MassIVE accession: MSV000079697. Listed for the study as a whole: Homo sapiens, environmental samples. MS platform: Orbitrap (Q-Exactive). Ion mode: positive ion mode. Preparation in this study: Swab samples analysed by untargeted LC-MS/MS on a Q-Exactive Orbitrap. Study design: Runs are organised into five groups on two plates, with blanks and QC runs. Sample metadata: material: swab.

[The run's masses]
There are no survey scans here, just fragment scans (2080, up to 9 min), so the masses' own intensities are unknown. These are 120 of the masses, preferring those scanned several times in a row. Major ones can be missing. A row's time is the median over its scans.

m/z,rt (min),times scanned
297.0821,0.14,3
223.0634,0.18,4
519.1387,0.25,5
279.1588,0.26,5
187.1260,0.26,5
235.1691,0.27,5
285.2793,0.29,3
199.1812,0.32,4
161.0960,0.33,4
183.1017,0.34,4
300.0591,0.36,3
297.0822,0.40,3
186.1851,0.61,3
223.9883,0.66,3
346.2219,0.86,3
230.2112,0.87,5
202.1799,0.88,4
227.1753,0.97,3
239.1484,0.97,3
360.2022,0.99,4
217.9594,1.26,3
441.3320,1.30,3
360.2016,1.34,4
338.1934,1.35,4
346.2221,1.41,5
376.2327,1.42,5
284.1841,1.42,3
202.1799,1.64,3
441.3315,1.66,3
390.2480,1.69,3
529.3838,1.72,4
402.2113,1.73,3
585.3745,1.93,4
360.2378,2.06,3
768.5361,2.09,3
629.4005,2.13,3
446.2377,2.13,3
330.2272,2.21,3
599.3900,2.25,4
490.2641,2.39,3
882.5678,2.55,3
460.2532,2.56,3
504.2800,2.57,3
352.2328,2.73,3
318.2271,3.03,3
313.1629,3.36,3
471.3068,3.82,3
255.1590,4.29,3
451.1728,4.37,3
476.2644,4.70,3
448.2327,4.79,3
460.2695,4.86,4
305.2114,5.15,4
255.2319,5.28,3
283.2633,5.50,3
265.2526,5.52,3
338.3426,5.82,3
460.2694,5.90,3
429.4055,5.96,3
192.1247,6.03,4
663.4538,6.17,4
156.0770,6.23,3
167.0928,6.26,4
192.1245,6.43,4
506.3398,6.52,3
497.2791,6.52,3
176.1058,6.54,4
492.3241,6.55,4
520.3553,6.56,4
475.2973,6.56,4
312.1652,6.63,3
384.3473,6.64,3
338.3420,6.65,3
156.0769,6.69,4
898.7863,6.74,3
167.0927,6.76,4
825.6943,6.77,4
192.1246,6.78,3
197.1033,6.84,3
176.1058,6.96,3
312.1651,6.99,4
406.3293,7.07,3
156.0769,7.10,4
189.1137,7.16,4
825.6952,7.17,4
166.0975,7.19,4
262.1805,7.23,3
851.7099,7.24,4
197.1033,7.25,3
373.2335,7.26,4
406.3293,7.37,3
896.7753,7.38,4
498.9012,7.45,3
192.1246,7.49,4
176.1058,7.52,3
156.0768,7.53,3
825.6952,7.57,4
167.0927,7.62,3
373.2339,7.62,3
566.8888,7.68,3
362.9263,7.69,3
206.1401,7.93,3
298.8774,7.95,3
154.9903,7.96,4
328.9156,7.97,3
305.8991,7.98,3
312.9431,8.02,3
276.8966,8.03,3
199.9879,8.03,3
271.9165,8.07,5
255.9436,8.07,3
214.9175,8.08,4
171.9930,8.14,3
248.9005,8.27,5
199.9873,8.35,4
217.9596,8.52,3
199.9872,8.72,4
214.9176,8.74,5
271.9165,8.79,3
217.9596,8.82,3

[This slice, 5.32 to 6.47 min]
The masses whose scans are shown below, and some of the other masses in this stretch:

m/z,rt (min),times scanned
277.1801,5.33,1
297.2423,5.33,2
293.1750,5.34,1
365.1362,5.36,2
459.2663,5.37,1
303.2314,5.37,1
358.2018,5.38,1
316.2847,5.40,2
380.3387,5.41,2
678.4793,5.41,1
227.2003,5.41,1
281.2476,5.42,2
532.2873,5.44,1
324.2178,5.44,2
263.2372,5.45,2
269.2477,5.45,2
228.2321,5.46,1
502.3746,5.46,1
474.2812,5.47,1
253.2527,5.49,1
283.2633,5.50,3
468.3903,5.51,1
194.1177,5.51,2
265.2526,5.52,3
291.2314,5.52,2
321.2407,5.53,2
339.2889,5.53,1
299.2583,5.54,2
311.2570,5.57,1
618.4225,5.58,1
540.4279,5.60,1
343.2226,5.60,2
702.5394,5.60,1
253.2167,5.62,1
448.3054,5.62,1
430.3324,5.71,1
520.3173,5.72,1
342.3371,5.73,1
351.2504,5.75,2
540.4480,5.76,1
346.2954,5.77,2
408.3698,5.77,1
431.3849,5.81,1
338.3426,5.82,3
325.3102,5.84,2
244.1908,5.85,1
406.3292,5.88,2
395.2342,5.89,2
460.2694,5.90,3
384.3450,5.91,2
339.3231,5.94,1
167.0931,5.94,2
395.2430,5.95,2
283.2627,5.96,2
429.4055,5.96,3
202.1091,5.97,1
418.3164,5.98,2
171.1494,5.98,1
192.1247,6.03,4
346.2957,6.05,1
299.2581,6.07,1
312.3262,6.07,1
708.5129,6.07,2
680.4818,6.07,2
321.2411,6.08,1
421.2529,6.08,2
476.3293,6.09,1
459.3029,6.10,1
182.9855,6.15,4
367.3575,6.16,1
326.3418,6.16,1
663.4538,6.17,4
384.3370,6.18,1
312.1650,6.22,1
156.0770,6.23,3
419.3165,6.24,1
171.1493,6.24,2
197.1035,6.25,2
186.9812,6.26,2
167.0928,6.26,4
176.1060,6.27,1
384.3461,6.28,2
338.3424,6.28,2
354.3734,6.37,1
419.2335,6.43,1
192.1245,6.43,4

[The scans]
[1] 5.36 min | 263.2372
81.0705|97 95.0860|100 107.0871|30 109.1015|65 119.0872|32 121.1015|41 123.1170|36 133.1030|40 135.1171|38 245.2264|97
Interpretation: Mass differences fit H2O to 245.2264. Tentative formulas, best first: C18H31O+ 0.93. Under C18H31O+: assigned product ions: 245.2264 C18H29+, 135.1171 C10H15+, 121.1015 C9H13+, 109.1015 C8H13+, 95.0860 C7H11+, 81.0705 C6H9+.

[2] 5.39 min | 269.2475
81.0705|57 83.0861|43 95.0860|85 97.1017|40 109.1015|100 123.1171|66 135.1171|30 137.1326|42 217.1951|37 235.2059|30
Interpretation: Ion C17H33O2+, likely [M+H]+ of C17H32O2; structure open.
Assigned peaks:
- 81.0705 = C6H9+
- 83.0861 = C6H11+
- 95.0860 = C7H11+
- 97.1017 = C7H13+
- 109.1015 = C8H13+
- 135.1171 = C10H15+
- 137.1326 = C10H17+
- 217.1951 = C16H25+
- 235.2059 = C16H27O+

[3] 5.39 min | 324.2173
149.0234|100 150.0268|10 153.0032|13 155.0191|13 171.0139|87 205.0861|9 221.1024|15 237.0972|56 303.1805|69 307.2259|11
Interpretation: Ion C18H30NO4+, likely [M+NH4]+ of C18H26O4; structure open.

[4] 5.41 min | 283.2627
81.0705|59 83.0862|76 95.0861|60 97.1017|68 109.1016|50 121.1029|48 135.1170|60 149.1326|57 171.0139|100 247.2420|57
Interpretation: Composition C18H35O2+; not identified further.
Assigned peaks:
- 81.0705 = C6H9+
- 83.0862 = C6H11+
- 95.0861 = C7H11+
- 97.1017 = C7H13+
- 109.1016 = C8H13+
- 135.1170 = C10H15+
- 149.1326 = C11H17+
- 247.2420 = C18H31+ (loss of 2 H2O)

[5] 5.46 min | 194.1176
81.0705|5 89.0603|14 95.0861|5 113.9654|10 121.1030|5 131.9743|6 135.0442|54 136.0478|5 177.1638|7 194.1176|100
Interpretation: Composition C11H16NO2+; not identified further. A better scan would help confirm this.
Assigned peaks:
- 81.0705 = C6H9+
- 95.0861 = C7H11+ (loss of C4H5NO2)
- 135.0442 = C8H7O2+ (loss of C3H9N)
- 194.1176 = C11H16NO2+ precursor

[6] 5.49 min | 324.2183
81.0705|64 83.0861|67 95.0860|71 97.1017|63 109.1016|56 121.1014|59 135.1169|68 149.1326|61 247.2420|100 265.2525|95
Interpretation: Ion C18H30NO4+, likely [M+NH4]+ of C18H26O4; structure open. A better scan would help confirm this.
Assigned peaks:
- 81.0705 = C6H9+
- 83.0861 = C6H11+
- 95.0860 = C7H11+
- 97.1017 = C7H13+
- 109.1016 = C8H13+
- 121.1014 = C9H13+
- 135.1169 = C10H15+
- 149.1326 = C11H17+

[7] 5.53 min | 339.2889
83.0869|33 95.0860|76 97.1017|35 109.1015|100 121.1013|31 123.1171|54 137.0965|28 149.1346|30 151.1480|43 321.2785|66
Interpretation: Composition C21H39O3+; not identified further.
Assigned peaks:
- 95.0860 = C7H11+
- 97.1017 = C7H13+
- 109.1015 = C8H13+
- 121.1013 = C9H13+
- 137.0965 = C9H13O+
- 151.1480 = C11H19+
- 321.2785 = C21H37O2+ (loss of H2O)

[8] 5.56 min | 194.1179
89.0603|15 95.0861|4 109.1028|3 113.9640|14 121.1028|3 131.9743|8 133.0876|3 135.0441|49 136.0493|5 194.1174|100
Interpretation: Composition C11H16NO2+; not identified further. A better scan would help confirm this.
Assigned peaks:
- 95.0861 = C7H11+ (loss of C4H5NO2)
- 135.0441 = C8H7O2+ (loss of C3H9N)
- 194.1174 = C11H16NO2+ precursor

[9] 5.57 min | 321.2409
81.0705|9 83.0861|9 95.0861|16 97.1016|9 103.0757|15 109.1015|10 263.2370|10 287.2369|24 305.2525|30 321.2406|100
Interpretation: Ion C18H34NaO3+, likely [M+Na]+ of C18H34O3; structure open.

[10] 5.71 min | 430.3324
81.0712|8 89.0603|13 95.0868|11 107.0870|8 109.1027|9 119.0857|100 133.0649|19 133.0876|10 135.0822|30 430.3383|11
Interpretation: Composition C27H44NO3+; not identified further.
Assigned peaks:
- 119.0857 = C9H11+
- 133.0649 = C9H9O+

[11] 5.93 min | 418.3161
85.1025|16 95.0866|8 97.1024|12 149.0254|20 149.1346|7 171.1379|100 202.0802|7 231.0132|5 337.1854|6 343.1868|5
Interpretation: Small ions: 95.0866 C7H11+. Tentative formulas, best first: C22H44NO6+ 0.24.

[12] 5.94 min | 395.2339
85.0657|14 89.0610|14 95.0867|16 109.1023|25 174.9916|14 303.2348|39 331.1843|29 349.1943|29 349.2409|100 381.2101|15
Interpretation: Mass differences fit C2H6O to 349.1943. Small ions: 109.1023 C8H13+, 85.0657 C5H9O+.

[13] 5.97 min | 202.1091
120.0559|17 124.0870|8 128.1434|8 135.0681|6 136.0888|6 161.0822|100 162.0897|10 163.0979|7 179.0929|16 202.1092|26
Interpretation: Composition C10H12N5+; not identified further. A better scan would help confirm this.
Assigned peaks:
- 120.0559 = C6H6N3+ (loss of C4H6N2)
- 124.0870 = C6H10N3+ (loss of C4H2N2)
- 161.0822 = C8H9N4+ (loss of C2H3N)
- 162.0897 = C8H10N4+•
- 163.0979 = C8H11N4+ (loss of C2HN)
- 202.1092 = C10H12N5+ precursor

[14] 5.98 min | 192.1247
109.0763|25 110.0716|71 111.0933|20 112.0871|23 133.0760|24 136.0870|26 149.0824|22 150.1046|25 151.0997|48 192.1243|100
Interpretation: Ion formula probably C9H14N5+. A better scan would help confirm this.
Assigned peaks:
- 109.0763 = C6H9N2+ (loss of C3H5N3)
- 110.0716 = C5H8N3+ (loss of C4H6N2)
- 112.0871 = C5H10N3+ (loss of C4H4N2)
- 133.0760 = C8H9N2+ (loss of CH5N3)
- 136.0870 = C7H10N3+ (loss of C2H4N2)
- 149.0824 = C7H9N4+ (loss of C2H5N)
- 192.1243 = C9H14N5+ precursor

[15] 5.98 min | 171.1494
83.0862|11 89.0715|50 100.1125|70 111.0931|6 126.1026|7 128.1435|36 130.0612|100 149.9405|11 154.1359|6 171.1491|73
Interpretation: Ion formula probably C9H19N2O+.
Assigned peaks:
- 83.0862 = C6H11+ (loss of C3H8N2O)
- 89.0715 = C3H9N2O+ (loss of C6H10)
- 100.1125 = C6H14N+ (loss of C3H5NO)
- 128.1435 = C8H18N+ (loss of HNCO)
- 171.1491 = C9H19N2O+ precursor

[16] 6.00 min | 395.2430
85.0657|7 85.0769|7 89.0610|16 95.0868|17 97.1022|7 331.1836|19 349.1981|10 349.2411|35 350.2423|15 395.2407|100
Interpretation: Ion formula probably C20H36NaO6+. A better scan would help confirm this.

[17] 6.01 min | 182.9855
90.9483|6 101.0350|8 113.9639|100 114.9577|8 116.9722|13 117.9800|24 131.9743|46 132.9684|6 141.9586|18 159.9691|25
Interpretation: Likely inorganic or metal-containing ion.

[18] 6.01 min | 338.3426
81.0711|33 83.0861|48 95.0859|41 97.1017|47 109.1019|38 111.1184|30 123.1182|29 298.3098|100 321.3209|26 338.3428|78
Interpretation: Ion formula probably C22H44NO+. A better scan would help confirm this.
Assigned peaks:
- 83.0861 = C6H11+
- 95.0859 = C7H11+
- 97.1017 = C7H13+
- 109.1019 = C8H13+
- 298.3098 = C19H40NO+ (loss of C3H4)
- 338.3428 = C22H44NO+ precursor

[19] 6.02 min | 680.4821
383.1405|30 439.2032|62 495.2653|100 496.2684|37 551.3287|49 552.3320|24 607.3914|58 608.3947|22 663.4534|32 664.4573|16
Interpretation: [M+NH4]+ of C42H63O4P, probably Tris(2,4-di-tert-butylphenyl)phosphate, CC(C)(C)c1ccc(OP(=O)(Oc2ccc(C(C)(C)C)cc2C(C)(C)C)Oc2ccc(C(C)(C)C)cc2C(C)(C)C)c(C(C)(C)C)c1. Likely class: Organic phosphoric acids and derivatives.
Ranked candidates for C42H63O4P [M+NH4]+:
- 0.86 Tris(2,4-di-tert-butylphenyl)phosphate, CC(C)(C)c1ccc(OP(=O)(Oc2ccc(C(C)(C)C)cc2C(C)(C)C)Oc2ccc(C(C)(C)C)cc2C(C)(C)C)c(C(C)(C)C)c1
- 0.14 something else
Assigned peaks:
- 383.1405 = C22H24O4P+
- 439.2032 = C26H32O4P+
- 495.2653 = C30H40O4P+
- 551.3287 = C34H48O4P+
- 607.3914 = C38H56O4P+ (loss of C4H11N)
- 663.4534 = C42H64O4P+ (loss of NH3)

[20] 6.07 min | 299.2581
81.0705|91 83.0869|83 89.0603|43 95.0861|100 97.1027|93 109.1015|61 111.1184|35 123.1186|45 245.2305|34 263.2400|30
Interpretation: Composition C18H35O3+; not identified further. Possibly formed in the source.

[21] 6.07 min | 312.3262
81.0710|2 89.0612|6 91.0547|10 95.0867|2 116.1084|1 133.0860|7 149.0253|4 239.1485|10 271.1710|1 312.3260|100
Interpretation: Composition C20H42NO+; not identified further. A better scan would help confirm this.

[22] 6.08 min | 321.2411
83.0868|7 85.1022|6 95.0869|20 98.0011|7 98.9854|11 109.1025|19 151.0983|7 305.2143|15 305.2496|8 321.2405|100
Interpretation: Composition C18H34NaO3+; not identified further. This ion alone may not settle the call.

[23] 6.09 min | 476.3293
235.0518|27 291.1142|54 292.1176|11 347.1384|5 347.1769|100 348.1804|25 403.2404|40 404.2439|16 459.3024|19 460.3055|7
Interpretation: Tentatively bis(2,4-ditert-butylphenyl) hydrogen phosphite, CC(C)(C)c1ccc(OP(O)Oc2ccc(C(C)(C)C)cc2C(C)(C)C)c(C(C)(C)C)c1 (C28H43O3P, [M+NH4]+). Likely class: Benzene and substituted derivatives.
Ranked candidates for C28H43O3P [M+NH4]+:
- 0.58 bis(2,4-ditert-butylphenyl) hydrogen phosphite, CC(C)(C)c1ccc(OP(O)Oc2ccc(C(C)(C)C)cc2C(C)(C)C)c(C(C)(C)C)c1
- 0.42 something else
Assigned peaks:
- 235.0518 = C12H12O3P+
- 291.1142 = C16H20O3P+
- 347.1769 = C20H28O3P+
- 403.2404 = C24H36O3P+ (loss of C4H11N)
- 459.3024 = C28H44O3P+ (loss of NH3)

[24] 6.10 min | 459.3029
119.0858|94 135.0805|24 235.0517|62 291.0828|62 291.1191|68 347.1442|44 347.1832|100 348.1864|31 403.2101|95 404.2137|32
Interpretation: Comes out with scan 23, and together they fit one molecule, C28H43O3P, as [M+NH4]+ there and [M+H]+ here. That would make the ion C28H44O3P+.

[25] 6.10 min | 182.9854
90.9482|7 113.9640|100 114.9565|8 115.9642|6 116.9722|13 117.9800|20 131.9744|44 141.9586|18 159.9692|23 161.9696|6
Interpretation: Likely inorganic or metal-containing ion.

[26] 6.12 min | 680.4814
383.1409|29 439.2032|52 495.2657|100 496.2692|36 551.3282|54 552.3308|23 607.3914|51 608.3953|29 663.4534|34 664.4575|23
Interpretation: [M+NH4]+ of C42H63O4P, probably Tris(2,4-di-tert-butylphenyl)phosphate, CC(C)(C)c1ccc(OP(=O)(Oc2ccc(C(C)(C)C)cc2C(C)(C)C)Oc2ccc(C(C)(C)C)cc2C(C)(C)C)c(C(C)(C)C)c1. Likely class: Organic phosphoric acids and derivatives.
Ranked candidates for C42H63O4P [M+NH4]+:
- 0.86 Tris(2,4-di-tert-butylphenyl)phosphate, CC(C)(C)c1ccc(OP(=O)(Oc2ccc(C(C)(C)C)cc2C(C)(C)C)Oc2ccc(C(C)(C)C)cc2C(C)(C)C)c(C(C)(C)C)c1
- 0.14 something else
Assigned peaks:
- 383.1409 = C22H24O4P+
- 439.2032 = C26H32O4P+
- 495.2657 = C30H40O4P+
- 551.3282 = C34H48O4P+
- 607.3914 = C38H56O4P+ (loss of C4H11N)
- 663.4534 = C42H64O4P+ (loss of NH3)

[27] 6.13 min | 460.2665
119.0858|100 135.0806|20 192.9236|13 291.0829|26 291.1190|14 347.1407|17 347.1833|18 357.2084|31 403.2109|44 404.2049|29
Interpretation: Mass differences fit C4H8 to 404.2049. Small ions: 119.0858 C9H11+.

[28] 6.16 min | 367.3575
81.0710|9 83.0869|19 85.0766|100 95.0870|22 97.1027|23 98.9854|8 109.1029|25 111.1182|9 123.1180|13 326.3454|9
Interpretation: Small ions: 85.0766 C4H9N2+.

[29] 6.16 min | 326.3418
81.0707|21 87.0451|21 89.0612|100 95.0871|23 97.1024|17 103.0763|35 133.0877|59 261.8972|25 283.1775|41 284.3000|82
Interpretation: Small ions: 103.0763 C5H11O2+, 87.0451 C4H7O2+, 81.0707 C6H9+.

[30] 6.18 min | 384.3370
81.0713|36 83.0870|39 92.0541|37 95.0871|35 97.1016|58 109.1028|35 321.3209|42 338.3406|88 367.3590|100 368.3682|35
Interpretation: Small ions: 97.1016 C7H13+.

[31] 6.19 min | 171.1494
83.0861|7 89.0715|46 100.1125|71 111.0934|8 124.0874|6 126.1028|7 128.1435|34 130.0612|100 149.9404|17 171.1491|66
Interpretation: Ion formula probably C9H19N2O+.
Assigned peaks:
- 83.0861 = C6H11+ (loss of C3H8N2O)
- 89.0715 = C3H9N2O+ (loss of C6H10)
- 100.1125 = C6H14N+ (loss of C3H5NO)
- 128.1435 = C8H18N+ (loss of HNCO)
- 171.1491 = C9H19N2O+ precursor

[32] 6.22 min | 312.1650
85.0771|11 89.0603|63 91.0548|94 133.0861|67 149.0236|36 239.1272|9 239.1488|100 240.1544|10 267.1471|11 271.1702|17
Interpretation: Tentative formulas, best first: C12H26NO8+ 0.70. If right, neutral C12H22O8, [M+NH4]+. Under C12H26NO8+: assigned product ions: 239.1488 C10H23O6+, 149.0236 C8H5O3+, 133.0861 C6H13O3+, 91.0548 C7H7+, 89.0603 C4H9O2+.

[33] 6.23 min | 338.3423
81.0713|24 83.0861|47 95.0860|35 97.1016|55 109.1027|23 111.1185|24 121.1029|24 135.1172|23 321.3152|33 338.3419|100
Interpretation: Ion C22H44NO+, likely [M+H]+ of C22H43NO; structure open. Likely class: Fatty Acyls.
Assigned peaks:
- 83.0861 = C6H11+
- 95.0860 = C7H11+
- 97.1016 = C7H13+
- 135.1172 = C10H15+
- 321.3152 = C22H41O+ (loss of NH3)
- 338.3419 = C22H44NO+ precursor

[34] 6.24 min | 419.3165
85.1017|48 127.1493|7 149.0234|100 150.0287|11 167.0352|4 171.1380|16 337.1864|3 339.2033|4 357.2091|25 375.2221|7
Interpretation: Tentatively Diisononyl phthalate, CC(C)CCCCCCOC(=O)c1ccccc1C(=O)OCCCCCCC(C)C or a related isomer (C26H42O4, [M+H]+). Likely class: Benzene and substituted derivatives.
Assigned peaks:
- 85.1017 = C6H13+
- 127.1493 = C9H19+
- 149.0234 = C8H5O3+
- 167.0352 = C8H7O4+
- 171.1380 = C10H19O2+

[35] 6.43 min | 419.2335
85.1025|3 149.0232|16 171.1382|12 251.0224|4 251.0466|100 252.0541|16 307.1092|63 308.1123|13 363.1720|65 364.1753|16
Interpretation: Ion C24H36O4P+, likely [M+H]+ of C24H35O4P; structure open. Likely class: Organic phosphoric acids and derivatives.
Ranked candidates for C24H35O4P [M+H]+:
- 0.22 CC(C)(C)c1ccc(OP(=O)(O)Oc2ccccc2C(C)(C)C)c(C(C)(C)C)c1
- 0.05 CC(C)(C)c1ccc(OP(=O)(O)Oc2ccc(C(C)(C)C)cc2C(C)(C)C)cc1 (in silico)
- 0.73 something else
Assigned peaks:
- 251.0466 = C12H12O4P+
- 252.0541 = C12H13O4P+•
- 307.1092 = C16H20O4P+
- 363.1720 = C20H28O4P+ (loss of C4H8)

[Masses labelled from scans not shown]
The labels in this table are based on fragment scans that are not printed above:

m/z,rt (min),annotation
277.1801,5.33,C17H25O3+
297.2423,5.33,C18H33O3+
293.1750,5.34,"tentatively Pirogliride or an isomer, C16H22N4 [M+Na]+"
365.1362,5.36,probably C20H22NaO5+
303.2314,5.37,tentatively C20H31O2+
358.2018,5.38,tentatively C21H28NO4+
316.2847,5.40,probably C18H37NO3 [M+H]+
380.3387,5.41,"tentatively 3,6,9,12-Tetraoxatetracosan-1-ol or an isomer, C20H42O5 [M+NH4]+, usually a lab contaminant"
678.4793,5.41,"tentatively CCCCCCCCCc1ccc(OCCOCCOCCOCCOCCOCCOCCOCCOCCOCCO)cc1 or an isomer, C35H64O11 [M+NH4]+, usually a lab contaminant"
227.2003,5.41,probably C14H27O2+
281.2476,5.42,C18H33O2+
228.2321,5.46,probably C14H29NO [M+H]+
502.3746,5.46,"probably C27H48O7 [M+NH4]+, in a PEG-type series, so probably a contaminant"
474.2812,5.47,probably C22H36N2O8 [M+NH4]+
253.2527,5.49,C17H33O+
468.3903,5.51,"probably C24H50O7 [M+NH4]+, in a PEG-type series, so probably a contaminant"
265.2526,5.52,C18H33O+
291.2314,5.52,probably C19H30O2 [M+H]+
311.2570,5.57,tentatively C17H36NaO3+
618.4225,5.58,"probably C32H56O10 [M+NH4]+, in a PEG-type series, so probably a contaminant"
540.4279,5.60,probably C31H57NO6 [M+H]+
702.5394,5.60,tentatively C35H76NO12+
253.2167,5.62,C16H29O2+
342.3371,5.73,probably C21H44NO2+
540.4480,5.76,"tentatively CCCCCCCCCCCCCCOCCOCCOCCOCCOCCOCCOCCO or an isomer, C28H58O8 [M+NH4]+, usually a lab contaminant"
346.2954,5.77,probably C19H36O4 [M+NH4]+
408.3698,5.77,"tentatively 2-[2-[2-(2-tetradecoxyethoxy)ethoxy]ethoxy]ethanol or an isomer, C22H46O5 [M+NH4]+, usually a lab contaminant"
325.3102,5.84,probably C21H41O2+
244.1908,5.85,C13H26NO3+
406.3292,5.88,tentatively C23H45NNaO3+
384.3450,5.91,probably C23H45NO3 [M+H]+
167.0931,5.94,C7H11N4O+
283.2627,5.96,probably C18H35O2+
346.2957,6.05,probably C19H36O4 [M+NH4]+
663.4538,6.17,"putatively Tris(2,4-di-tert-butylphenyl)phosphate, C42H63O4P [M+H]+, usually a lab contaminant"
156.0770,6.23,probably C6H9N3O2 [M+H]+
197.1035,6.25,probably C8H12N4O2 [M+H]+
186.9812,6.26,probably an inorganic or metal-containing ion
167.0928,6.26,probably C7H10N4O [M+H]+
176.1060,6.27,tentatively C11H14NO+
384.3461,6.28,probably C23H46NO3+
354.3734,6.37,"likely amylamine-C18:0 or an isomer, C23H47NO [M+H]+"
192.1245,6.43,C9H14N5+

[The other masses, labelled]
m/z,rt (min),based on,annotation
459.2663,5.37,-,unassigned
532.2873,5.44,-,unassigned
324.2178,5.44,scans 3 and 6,probably C18H26O4 [M+NH4]+
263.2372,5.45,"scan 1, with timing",probably [M+H-2H2O]+ of the molecule that gives 321.2407 (C18H34O3)
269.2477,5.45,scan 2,probably C17H32O2 [M+H]+
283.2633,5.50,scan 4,C18H35O2+
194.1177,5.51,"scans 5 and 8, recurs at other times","probably C11H16NO2+ (perhaps background, or a peak's tail)"
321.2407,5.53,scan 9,probably C18H34O3 [M+Na]+
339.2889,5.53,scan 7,C21H39O3+
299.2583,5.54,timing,probably [M+H]+ of the molecule that gives 321.2407 (C18H34O3)
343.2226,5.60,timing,probably [M+2Na-H]+ of the molecule that gives 321.2407 (C18H34O3)
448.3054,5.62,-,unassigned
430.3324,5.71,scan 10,C27H44NO3+
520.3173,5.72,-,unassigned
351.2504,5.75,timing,probably [M+Na]+ of the molecule that gives 346.2954 (C19H36O4)
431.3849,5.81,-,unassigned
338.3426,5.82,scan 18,tentatively C22H44NO+
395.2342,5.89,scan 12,unassigned
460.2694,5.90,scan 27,unassigned
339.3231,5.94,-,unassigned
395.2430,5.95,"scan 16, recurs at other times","tentatively C20H36NaO6+ (perhaps background, or a peak's tail)"
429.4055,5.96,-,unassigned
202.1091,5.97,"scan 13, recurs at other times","probably C10H12N5+ (perhaps background, or a peak's tail)"
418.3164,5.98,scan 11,unassigned
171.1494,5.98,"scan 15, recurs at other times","tentatively C9H19N2O+ (perhaps background, or a peak's tail)"
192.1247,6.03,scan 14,tentatively C9H14N5+
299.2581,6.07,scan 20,probably C18H35O3+
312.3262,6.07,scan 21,probably C20H42NO+
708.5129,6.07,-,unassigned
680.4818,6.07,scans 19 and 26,"likely Tris(2,4-di-tert-butylphenyl)phosphate, C42H63O4P [M+NH4]+, usually a lab contaminant"
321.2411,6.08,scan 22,probably C18H34NaO3+
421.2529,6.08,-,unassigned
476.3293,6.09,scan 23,"tentatively bis(2,4-ditert-butylphenyl) hydrogen phosphite, C28H43O3P [M+NH4]+, usually a lab contaminant"
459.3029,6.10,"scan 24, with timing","probably [M+H]+ of the molecule that gives 476.3293 (C28H43O3P), usually a lab contaminant"
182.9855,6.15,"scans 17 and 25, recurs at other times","probably an inorganic or metal-containing ion (perhaps background, or a peak's tail)"
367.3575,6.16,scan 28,unassigned
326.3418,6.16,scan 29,unassigned
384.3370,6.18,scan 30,unassigned
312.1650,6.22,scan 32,unassigned
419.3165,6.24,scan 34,"tentatively Diisononyl phthalate or an isomer, C26H42O4 [M+H]+, usually a lab contaminant"
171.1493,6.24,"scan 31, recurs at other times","tentatively C9H19N2O+ (perhaps background, or a peak's tail)"
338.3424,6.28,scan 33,probably C22H43NO [M+H]+
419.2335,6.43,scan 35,probably C24H35O4P [M+H]+

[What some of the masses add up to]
- At 5.53 min, 4 masses probably come from one molecule, C18H34O3: 321.2407 [M+Na]+, 299.2583 [M+H]+, 263.2372 [M+H-2H2O]+ and 343.2226 [M+2Na-H]+.
- At 5.77 min, 2 masses probably come from one molecule, C19H36O4: 346.2954 [M+NH4]+ and 351.2504 [M+Na]+.
- At 6.09 min, 2 masses probably come from one molecule, tentatively bis(2,4-ditert-butylphenyl) hydrogen phosphite (C28H43O3P), usually a lab contaminant: 476.3293 [M+NH4]+ and 459.3029 [M+H]+.